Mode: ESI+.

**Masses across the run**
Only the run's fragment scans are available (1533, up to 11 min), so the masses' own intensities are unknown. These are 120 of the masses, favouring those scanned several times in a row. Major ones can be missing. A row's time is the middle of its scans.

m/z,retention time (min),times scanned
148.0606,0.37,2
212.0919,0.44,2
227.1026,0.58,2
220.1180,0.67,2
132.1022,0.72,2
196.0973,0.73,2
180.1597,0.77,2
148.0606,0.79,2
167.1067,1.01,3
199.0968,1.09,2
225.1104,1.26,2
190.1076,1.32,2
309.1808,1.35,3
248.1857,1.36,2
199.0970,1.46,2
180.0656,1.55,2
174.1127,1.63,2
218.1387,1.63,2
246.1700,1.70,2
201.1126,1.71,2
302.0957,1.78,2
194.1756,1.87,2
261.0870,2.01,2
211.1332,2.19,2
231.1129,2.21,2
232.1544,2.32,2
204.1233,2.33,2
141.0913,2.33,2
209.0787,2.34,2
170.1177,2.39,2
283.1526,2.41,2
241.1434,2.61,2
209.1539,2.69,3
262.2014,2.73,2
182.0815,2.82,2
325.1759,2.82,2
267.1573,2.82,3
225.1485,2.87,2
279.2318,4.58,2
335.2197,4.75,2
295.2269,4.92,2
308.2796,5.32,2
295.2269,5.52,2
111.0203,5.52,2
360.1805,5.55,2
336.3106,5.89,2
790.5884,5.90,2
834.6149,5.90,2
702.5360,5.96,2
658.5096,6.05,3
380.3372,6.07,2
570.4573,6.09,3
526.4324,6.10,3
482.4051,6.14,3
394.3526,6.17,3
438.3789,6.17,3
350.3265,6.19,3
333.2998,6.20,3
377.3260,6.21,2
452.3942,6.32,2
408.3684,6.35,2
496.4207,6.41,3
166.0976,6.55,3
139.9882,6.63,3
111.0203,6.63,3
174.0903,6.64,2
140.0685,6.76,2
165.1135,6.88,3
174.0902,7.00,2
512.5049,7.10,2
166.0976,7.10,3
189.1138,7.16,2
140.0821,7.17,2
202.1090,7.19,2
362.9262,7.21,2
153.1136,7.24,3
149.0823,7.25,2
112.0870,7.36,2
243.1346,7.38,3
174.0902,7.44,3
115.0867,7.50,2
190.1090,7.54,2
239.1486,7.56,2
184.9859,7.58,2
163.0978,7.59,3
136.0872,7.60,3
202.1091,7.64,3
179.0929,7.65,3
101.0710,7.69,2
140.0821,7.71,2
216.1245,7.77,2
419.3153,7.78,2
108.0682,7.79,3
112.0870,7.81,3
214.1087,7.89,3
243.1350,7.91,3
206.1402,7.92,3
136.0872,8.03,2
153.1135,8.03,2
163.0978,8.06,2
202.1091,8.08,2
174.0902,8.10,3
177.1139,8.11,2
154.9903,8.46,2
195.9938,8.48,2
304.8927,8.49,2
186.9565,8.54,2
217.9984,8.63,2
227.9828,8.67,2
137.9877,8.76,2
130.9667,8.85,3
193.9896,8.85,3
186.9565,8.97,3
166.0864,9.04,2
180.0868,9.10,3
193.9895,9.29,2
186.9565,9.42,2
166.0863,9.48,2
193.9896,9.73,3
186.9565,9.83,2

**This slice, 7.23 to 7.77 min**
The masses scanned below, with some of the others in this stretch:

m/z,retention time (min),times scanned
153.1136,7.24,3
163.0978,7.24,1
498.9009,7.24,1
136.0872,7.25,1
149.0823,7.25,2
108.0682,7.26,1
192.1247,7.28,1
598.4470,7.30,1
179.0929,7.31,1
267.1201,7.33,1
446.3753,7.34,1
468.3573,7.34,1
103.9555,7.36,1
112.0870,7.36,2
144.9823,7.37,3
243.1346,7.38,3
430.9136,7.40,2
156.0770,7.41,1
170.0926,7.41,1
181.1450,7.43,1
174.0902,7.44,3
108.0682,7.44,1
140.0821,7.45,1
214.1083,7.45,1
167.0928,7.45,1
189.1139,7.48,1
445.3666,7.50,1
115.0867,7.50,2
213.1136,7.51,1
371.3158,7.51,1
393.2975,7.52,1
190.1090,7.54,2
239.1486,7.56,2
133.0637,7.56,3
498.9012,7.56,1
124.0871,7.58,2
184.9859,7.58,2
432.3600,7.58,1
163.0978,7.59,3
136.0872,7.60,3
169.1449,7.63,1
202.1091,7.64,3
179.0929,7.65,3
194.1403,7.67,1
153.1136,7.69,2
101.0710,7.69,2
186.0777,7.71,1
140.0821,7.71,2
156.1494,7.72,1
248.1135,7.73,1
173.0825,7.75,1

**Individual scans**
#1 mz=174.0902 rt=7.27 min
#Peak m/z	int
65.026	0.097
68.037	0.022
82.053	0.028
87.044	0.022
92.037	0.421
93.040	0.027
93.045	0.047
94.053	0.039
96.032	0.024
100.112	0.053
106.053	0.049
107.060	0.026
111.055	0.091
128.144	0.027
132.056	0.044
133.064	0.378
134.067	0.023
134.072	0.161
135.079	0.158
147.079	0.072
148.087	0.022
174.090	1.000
Mass differences fit HCN to 147.079. By mass alone: 134.072 C7H8N3+, 132.056 C7H6N3+, 107.060 C6H7N2+, 100.112 C6H14N+. Formula: undetermined. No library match.

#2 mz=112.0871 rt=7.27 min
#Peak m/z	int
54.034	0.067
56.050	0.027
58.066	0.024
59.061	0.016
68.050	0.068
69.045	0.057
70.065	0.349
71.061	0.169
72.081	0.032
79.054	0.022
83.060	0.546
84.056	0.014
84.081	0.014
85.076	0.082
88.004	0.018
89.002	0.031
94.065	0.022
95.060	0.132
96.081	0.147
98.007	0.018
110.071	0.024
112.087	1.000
Composition C5H10N3+; not identified further.
Fragment ions:
  112.087 = C5H10N3+ precursor
  95.060 = C5H7N2+ (NH3 lost)
  85.076 = C4H9N2+ (HCN lost)
  83.060 = C4H7N2+ (CH3N lost)
  72.081 = C4H10N+ (CN2 lost)
  71.061 = C3H7N2+ (C2H3N lost)
  70.065 = C4H8N+ (CH2N2 lost)
  69.045 = C3H5N2+ (C2H5N lost)
  68.050 = C4H6N+ (CH4N2 lost)
  58.066 = C3H8N+ (C2H2N2 lost)
  56.050 = C3H6N+ (C2H4N2 lost)
  54.034 = C3H4N+ (C2H6N2 lost)

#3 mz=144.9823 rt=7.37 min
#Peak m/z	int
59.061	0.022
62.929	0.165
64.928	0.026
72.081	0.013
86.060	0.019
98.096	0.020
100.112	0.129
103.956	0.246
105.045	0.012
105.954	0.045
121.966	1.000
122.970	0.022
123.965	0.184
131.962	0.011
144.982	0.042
Reads as inorganic or metal-containing ion.

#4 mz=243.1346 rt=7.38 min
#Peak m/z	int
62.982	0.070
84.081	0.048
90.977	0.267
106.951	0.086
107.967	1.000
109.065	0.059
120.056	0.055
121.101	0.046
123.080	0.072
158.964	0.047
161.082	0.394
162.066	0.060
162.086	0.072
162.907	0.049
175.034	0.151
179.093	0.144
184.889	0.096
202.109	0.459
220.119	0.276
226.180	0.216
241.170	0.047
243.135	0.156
Tentative composition C12H15N6+. Another ion of the same compound would help confirm this. Some main peaks are unassigned, so the spectrum may be mixed.

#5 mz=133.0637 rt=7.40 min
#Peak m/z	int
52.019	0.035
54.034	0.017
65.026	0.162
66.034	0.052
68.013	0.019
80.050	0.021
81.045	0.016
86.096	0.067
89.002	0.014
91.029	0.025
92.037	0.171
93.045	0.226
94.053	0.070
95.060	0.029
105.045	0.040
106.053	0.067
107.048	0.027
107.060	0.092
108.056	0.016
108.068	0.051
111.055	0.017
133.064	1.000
Mass differences fit HCN to 106.053. By mass alone: 105.045 C6H5N2+, 93.045 C5H5N2+, 91.029 C5H3N2+, 86.096 C5H12N+, 66.034 C4H4N+. Possible markers: 86.096 (leucine or isoleucine immonium). Formula: undetermined. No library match.

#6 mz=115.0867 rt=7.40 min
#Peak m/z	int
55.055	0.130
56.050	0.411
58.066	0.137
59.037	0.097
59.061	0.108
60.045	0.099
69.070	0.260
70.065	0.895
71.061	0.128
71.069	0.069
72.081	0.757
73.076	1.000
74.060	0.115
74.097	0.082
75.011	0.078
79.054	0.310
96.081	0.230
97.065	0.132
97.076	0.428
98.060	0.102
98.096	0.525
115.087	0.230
Likely formula C5H10N2O ([M+H]+, ion C5H11N2O+).
Fragment ions:
  115.087 = C5H11N2O+ precursor
  98.060 = C5H8NO+ (NH3 lost)
  97.076 = C5H9N2+ (H2O lost)
  74.060 = C3H8NO+ (C2H3N lost)
  73.076 = C3H9N2+ (C2H2O lost)
  72.081 = C4H10N+ (HNCO lost)
  71.061 = C3H7N2+ (C2H4O lost)
  70.065 = C4H8N+ (CH3NO lost)
  60.045 = C2H6NO+ (C3H5N lost)
  59.061 = C2H7N2+ (C3H4O lost)
  58.066 = C3H8N+ (C2H3NO lost)
  56.050 = C3H6N+ (C2H5NO lost)
  55.055 = C4H7+ (CH4N2O lost)

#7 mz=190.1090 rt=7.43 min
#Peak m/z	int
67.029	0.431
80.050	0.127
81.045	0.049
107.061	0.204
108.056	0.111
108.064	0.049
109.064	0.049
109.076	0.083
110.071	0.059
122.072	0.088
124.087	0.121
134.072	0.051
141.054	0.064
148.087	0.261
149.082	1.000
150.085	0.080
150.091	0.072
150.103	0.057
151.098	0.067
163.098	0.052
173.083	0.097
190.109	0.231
Composition C9H12N5+; not identified further.
Fragment ions:
  190.109 = C9H12N5+ precursor
  173.083 = C9H9N4+ (NH3 lost)
  163.098 = C8H11N4+ (HCN lost)
  151.098 = C7H11N4+ (C2HN lost)
  150.103 = C8H12N3+ (CN2 lost)
  149.082 = C7H9N4+ (C2H3N lost)
  148.087 = C8H10N3+ (CH2N2 lost)
  134.072 = C7H8N3+ (C2H4N2 lost)
  124.087 = C6H10N3+ (C3H2N2 lost)
  122.072 = C6H8N3+ (C3H4N2 lost)
  110.071 = C5H8N3+ (C4H4N2 lost)
  109.076 = C6H9N2+ (C3H3N3 lost)
  108.056 = C5H6N3+ (C4H6N2 lost)
  107.061 = C6H7N2+ (C3H5N3 lost)
  81.045 = C4H5N2+
  80.050 = C5H6N+
  67.029 = C3H3N2+

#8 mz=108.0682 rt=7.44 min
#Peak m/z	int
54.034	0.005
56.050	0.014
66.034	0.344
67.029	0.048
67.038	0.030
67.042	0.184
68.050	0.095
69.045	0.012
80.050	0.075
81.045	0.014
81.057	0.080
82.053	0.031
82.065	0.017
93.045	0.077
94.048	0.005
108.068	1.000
Mass differences fit HCN to 81.057. By mass alone: 93.045 C5H5N2+, 80.050 C5H6N+, 68.050 C4H6N+, 67.029 C3H3N2+, 66.034 C4H4N+. Formula: undetermined. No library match.

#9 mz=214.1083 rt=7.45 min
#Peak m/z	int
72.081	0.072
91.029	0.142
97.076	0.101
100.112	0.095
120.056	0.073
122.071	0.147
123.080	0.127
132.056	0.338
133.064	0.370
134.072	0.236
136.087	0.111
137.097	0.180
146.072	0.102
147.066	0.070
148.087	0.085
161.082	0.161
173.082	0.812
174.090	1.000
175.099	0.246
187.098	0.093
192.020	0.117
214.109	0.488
Composition C11H12N5+; not identified further.
Fragment ions:
  214.109 = C11H12N5+ precursor
  187.098 = C10H11N4+ (HCN lost)
  175.099 = C9H11N4+ (C2HN lost)
  174.090 = C9H10N4+•
  173.082 = C9H9N4+ (C2H3N lost)
  161.082 = C8H9N4+ (C3H3N lost)
  148.087 = C8H10N3+ (C3H2N2 lost)
  147.066 = C7H7N4+ (C4H5N lost)
  146.072 = C8H8N3+ (C3H4N2 lost)
  136.087 = C7H10N3+ (C4H2N2 lost)
  134.072 = C7H8N3+ (C4H4N2 lost)
  133.064 = C7H7N3+•
  132.056 = C7H6N3+ (C4H6N2 lost)
  122.071 = C6H8N3+ (C5H4N2 lost)
  120.056 = C6H6N3+ (C5H6N2 lost)
  97.076 = C5H9N2+
  91.029 = C5H3N2+

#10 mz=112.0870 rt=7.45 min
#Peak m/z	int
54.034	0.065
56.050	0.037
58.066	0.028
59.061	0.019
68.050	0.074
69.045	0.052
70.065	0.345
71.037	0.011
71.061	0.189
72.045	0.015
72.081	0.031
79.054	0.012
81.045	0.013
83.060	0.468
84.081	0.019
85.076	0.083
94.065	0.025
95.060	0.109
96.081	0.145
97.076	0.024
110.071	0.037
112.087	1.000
Composition C5H10N3+; not identified further.
Fragment ions:
  112.087 = C5H10N3+ precursor
  95.060 = C5H7N2+ (NH3 lost)
  85.076 = C4H9N2+ (HCN lost)
  83.060 = C4H7N2+ (CH3N lost)
  72.081 = C4H10N+ (CN2 lost)
  71.061 = C3H7N2+ (C2H3N lost)
  70.065 = C4H8N+ (CH2N2 lost)
  69.045 = C3H5N2+ (C2H5N lost)
  68.050 = C4H6N+ (CH4N2 lost)
  59.061 = C2H7N2+ (C3H3N lost)
  58.066 = C3H8N+ (C2H2N2 lost)
  56.050 = C3H6N+ (C2H4N2 lost)
  54.034 = C3H4N+ (C2H6N2 lost)

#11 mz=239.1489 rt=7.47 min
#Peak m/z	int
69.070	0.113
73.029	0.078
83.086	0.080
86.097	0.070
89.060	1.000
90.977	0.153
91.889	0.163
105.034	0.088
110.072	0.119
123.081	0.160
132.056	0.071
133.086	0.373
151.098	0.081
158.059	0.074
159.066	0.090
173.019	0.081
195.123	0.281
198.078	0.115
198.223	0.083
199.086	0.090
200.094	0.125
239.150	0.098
Tentatively pentaethylene glycol, OCCOCCOCCOCCOCCO (C10H22O6, [M+H]+).
Chance of each structure for C10H22O6 [M+H]+:
  pentaethylene glycol, OCCOCCOCCOCCOCCO, p=0.60
  other, p=0.40
Fragment ions:
  239.150 = C10H23O6+ precursor
  195.123 = C8H19O5+ (C2H4O lost)
  159.066 = C7H11O4+
  151.098 = C6H15O4+ (C4H8O2 lost)
  133.086 = C6H13O3+
  123.081 = C8H11O+
  105.034 = C7H5O+
  89.060 = C4H9O2+
  83.086 = C6H11+
  73.029 = C3H5O2+
  69.070 = C5H9+

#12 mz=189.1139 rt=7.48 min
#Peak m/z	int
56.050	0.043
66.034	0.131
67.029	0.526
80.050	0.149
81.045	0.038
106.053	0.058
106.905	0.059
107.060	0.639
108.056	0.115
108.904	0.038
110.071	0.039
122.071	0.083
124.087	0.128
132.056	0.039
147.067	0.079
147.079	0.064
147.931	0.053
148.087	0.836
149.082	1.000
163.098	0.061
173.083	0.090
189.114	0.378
Tentative composition C10H13N4+.
Fragment ions:
  189.114 = C10H13N4+ precursor
  173.083 = C9H9N4+ (CH4 lost)
  163.098 = C8H11N4+ (C2H2 lost)
  149.082 = C7H9N4+ (C3H4 lost)
  148.087 = C8H10N3+ (C2H3N lost)
  147.067 = C7H7N4+ (C3H6 lost)
  124.087 = C6H10N3+ (C4H3N lost)
  122.071 = C6H8N3+ (C4H5N lost)
  108.056 = C5H6N3+ (C5H7N lost)
  107.060 = C6H7N2+ (C4H6N2 lost)
  80.050 = C5H6N+
  67.029 = C3H3N2+
  66.034 = C4H4N+
  56.050 = C3H6N+

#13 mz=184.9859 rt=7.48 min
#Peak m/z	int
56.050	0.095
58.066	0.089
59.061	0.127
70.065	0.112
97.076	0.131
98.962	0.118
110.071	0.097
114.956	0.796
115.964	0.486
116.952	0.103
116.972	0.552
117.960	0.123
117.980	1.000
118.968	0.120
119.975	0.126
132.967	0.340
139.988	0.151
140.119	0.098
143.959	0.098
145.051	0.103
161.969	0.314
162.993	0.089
Reads as inorganic or metal-containing ion. This scan alone may not settle the call.

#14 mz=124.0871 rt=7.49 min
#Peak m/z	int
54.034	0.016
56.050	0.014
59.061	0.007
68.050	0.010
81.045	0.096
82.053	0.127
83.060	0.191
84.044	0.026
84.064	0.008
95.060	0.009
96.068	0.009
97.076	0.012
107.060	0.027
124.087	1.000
Composition C6H10N3+; not identified further.
Fragment ions:
  124.087 = C6H10N3+ precursor
  107.060 = C6H7N2+ (NH3 lost)
  97.076 = C5H9N2+ (HCN lost)
  95.060 = C5H7N2+ (CH3N lost)
  83.060 = C4H7N2+ (C2H3N lost)
  81.045 = C4H5N2+ (C2H5N lost)
  68.050 = C4H6N+ (C2H4N2 lost)
  56.050 = C3H6N+ (C3H4N2 lost)
  54.034 = C3H4N+ (C3H6N2 lost)

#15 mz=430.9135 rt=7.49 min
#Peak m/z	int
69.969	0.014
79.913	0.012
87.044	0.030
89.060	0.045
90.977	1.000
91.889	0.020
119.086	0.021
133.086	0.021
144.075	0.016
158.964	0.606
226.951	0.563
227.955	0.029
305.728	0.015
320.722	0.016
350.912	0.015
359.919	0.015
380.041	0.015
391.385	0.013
Reads as salt cluster ion.

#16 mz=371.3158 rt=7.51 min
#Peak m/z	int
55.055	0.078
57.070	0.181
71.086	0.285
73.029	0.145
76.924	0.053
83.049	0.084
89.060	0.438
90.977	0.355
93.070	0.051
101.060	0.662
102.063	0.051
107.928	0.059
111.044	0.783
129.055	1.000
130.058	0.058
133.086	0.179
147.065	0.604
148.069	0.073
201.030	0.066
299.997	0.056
Tentative: Di(2-ethylhexyl) adipate (C22H42O4, [M+H]+), CCCCC(CC)COC(=O)CCCCC(=O)OCC(CC)CCCC, or a close isomer. Compound class: Lipids and lipid-like molecules > Fatty Acyls.
Fragment ions:
  147.065 = C6H11O4+
  129.055 = C6H9O3+
  111.044 = C6H7O2+
  101.060 = C5H9O2+
  83.049 = C5H7O+
  71.086 = C5H11+
  57.070 = C4H9+
  55.055 = C4H7+

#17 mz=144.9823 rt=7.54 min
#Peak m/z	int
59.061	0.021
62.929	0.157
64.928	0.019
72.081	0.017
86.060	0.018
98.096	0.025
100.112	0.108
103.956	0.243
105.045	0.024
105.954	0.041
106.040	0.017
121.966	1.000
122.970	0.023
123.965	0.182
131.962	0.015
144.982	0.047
Reads as inorganic or metal-containing ion.

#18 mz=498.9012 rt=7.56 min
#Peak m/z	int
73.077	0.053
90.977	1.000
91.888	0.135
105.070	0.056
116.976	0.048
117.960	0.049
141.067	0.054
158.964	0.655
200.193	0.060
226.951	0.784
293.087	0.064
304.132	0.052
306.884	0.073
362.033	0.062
Reads as salt cluster ion.

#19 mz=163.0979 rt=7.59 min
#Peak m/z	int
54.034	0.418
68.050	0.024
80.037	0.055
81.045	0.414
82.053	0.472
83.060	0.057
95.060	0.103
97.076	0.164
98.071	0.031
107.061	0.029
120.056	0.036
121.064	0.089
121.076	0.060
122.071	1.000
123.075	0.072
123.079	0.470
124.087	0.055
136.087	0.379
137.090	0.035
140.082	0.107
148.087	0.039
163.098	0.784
Composition C8H11N4+; not identified further.
Fragment ions:
  163.098 = C8H11N4+ precursor
  136.087 = C7H10N3+ (HCN lost)
  124.087 = C6H10N3+ (C2HN lost)
  123.079 = C6H9N3+•
  122.071 = C6H8N3+ (C2H3N lost)
  121.076 = C7H9N2+ (CH2N2 lost)
  97.076 = C5H9N2+ (C3H2N2 lost)
  95.060 = C5H7N2+ (C3H4N2 lost)
  83.060 = C4H7N2+ (C4H4N2 lost)
  81.045 = C4H5N2+ (C4H6N2 lost)
  54.034 = C3H4N+

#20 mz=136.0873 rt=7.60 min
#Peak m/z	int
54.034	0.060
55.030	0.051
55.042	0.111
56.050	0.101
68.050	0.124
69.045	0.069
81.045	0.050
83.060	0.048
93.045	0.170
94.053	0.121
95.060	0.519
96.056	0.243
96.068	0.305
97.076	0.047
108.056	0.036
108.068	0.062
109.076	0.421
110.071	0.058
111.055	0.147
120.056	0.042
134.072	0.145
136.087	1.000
Composition C7H10N3+; not identified further.
Fragment ions:
  136.087 = C7H10N3+ precursor
  120.056 = C6H6N3+ (CH4 lost)
  110.071 = C5H8N3+ (C2H2 lost)
  109.076 = C6H9N2+ (HCN lost)
  108.068 = C6H8N2+•
  108.056 = C5H6N3+ (C2H4 lost)
  97.076 = C5H9N2+ (C2HN lost)
  96.056 = C4H6N3+ (C3H4 lost)
  95.060 = C5H7N2+ (C2H3N lost)
  94.053 = C5H6N2+•
  93.045 = C5H5N2+ (C2H5N lost)
  83.060 = C4H7N2+ (C3H3N lost)
  81.045 = C4H5N2+ (C3H5N lost)
  69.045 = C3H5N2+ (C4H5N lost)
  68.050 = C4H6N+ (C3H4N2 lost)
  56.050 = C3H6N+ (C4H4N2 lost)
  55.030 = C2H3N2+ (C5H7N lost)
  54.034 = C3H4N+ (C4H6N2 lost)

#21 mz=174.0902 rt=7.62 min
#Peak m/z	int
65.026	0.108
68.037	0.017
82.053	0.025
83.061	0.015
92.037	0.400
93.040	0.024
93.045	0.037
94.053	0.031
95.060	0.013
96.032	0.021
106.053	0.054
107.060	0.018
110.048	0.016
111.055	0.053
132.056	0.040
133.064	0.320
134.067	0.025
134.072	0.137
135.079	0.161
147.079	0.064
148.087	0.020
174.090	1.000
Mass differences fit HCN to 147.079. By mass alone: 134.072 C7H8N3+, 132.056 C7H6N3+. Formula: undetermined. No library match.

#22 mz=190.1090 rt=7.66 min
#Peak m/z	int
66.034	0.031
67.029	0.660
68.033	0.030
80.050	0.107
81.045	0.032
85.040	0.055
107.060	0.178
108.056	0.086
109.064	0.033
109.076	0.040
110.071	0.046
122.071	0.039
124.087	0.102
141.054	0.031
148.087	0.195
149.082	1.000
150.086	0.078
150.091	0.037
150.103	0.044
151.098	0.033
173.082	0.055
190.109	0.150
Composition C9H12N5+; not identified further.
Fragment ions:
  190.109 = C9H12N5+ precursor
  173.082 = C9H9N4+ (NH3 lost)
  150.103 = C8H12N3+ (CN2 lost)
  149.082 = C7H9N4+ (C2H3N lost)
  148.087 = C8H10N3+ (CH2N2 lost)
  124.087 = C6H10N3+ (C3H2N2 lost)
  110.071 = C5H8N3+ (C4H4N2 lost)
  108.056 = C5H6N3+ (C4H6N2 lost)
  107.060 = C6H7N2+ (C3H5N3 lost)
  80.050 = C5H6N+
  67.029 = C3H3N2+

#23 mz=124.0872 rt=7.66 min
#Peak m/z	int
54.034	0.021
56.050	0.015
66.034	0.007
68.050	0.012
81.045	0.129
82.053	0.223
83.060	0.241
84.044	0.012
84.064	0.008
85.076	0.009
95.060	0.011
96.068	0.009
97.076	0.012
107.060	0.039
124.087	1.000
Composition C6H10N3+; not identified further.
Fragment ions:
  124.087 = C6H10N3+ precursor
  107.060 = C6H7N2+ (NH3 lost)
  97.076 = C5H9N2+ (HCN lost)
  95.060 = C5H7N2+ (CH3N lost)
  83.060 = C4H7N2+ (C2H3N lost)
  81.045 = C4H5N2+ (C2H5N lost)
  68.050 = C4H6N+ (C2H4N2 lost)
  56.050 = C3H6N+ (C3H4N2 lost)
  54.034 = C3H4N+ (C3H6N2 lost)

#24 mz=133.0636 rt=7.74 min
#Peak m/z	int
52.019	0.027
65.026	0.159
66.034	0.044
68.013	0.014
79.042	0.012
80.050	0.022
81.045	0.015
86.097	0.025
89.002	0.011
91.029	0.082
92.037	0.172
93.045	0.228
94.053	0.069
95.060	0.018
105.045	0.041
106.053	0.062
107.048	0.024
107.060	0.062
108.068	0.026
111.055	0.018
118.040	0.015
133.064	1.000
Mass differences fit HCN to 106.053. By mass alone: 118.040 C6H4N3+, 105.045 C6H5N2+, 93.045 C5H5N2+, 91.029 C5H3N2+, 86.097 C5H12N+, 66.034 C4H4N+. Formula: undetermined. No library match.

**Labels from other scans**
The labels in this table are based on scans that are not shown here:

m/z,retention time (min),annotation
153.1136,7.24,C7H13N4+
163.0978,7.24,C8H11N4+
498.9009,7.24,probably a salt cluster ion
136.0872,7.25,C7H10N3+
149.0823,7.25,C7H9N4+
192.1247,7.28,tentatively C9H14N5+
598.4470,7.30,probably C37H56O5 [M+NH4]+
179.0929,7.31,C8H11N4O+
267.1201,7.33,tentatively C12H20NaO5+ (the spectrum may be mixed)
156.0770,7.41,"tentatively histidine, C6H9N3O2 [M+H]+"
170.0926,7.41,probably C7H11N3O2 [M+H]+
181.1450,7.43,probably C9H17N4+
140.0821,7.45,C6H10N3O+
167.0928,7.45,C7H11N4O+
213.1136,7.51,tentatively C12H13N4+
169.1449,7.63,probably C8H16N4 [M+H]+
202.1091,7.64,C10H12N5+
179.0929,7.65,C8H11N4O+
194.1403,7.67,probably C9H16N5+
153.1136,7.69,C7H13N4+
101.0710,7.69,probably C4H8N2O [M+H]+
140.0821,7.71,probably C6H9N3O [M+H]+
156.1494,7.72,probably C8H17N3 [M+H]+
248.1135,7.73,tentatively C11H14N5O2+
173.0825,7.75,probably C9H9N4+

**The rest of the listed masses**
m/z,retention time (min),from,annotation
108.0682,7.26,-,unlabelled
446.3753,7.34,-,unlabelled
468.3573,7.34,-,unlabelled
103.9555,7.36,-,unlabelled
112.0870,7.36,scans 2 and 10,C5H10N3+
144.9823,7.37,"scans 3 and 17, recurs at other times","probably an inorganic or metal-containing ion (perhaps background, or a peak's tail)"
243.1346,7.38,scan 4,tentatively C12H15N6+ (the spectrum may be mixed)
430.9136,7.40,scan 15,probably a salt cluster ion
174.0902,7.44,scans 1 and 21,unlabelled
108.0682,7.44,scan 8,unlabelled
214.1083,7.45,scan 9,C11H12N5+
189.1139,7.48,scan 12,tentatively C10H13N4+
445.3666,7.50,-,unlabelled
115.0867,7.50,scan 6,probably C5H10N2O [M+H]+
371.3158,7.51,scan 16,"tentatively Di(2-ethylhexyl) adipate or an isomer, C22H42O4 [M+H]+, usually a lab contaminant"
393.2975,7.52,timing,"probably [M+Na]+ of the molecule that gives 371.3158 (tentatively Di(2-ethylhexyl) adipate or an isomer), usually a lab contaminant"
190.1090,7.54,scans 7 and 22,C9H12N5+
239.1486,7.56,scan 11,"tentatively pentaethylene glycol, C10H22O6 [M+H]+, usually a lab contaminant"
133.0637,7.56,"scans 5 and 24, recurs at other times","unlabelled (perhaps background, or a peak's tail)"
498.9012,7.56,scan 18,probably a salt cluster ion
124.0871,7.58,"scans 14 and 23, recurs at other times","C6H10N3+ (perhaps background, or a peak's tail)"
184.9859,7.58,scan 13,probably an inorganic or metal-containing ion
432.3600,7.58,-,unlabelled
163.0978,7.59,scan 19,C8H11N4+
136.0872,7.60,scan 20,C7H10N3+
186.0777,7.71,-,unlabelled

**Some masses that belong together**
- At 7.51 min, 2 masses probably come from one molecule, tentatively Di(2-ethylhexyl) adipate or an isomer (C22H42O4), usually a lab contaminant: 371.3158 [M+H]+ and 393.2975 [M+Na]+.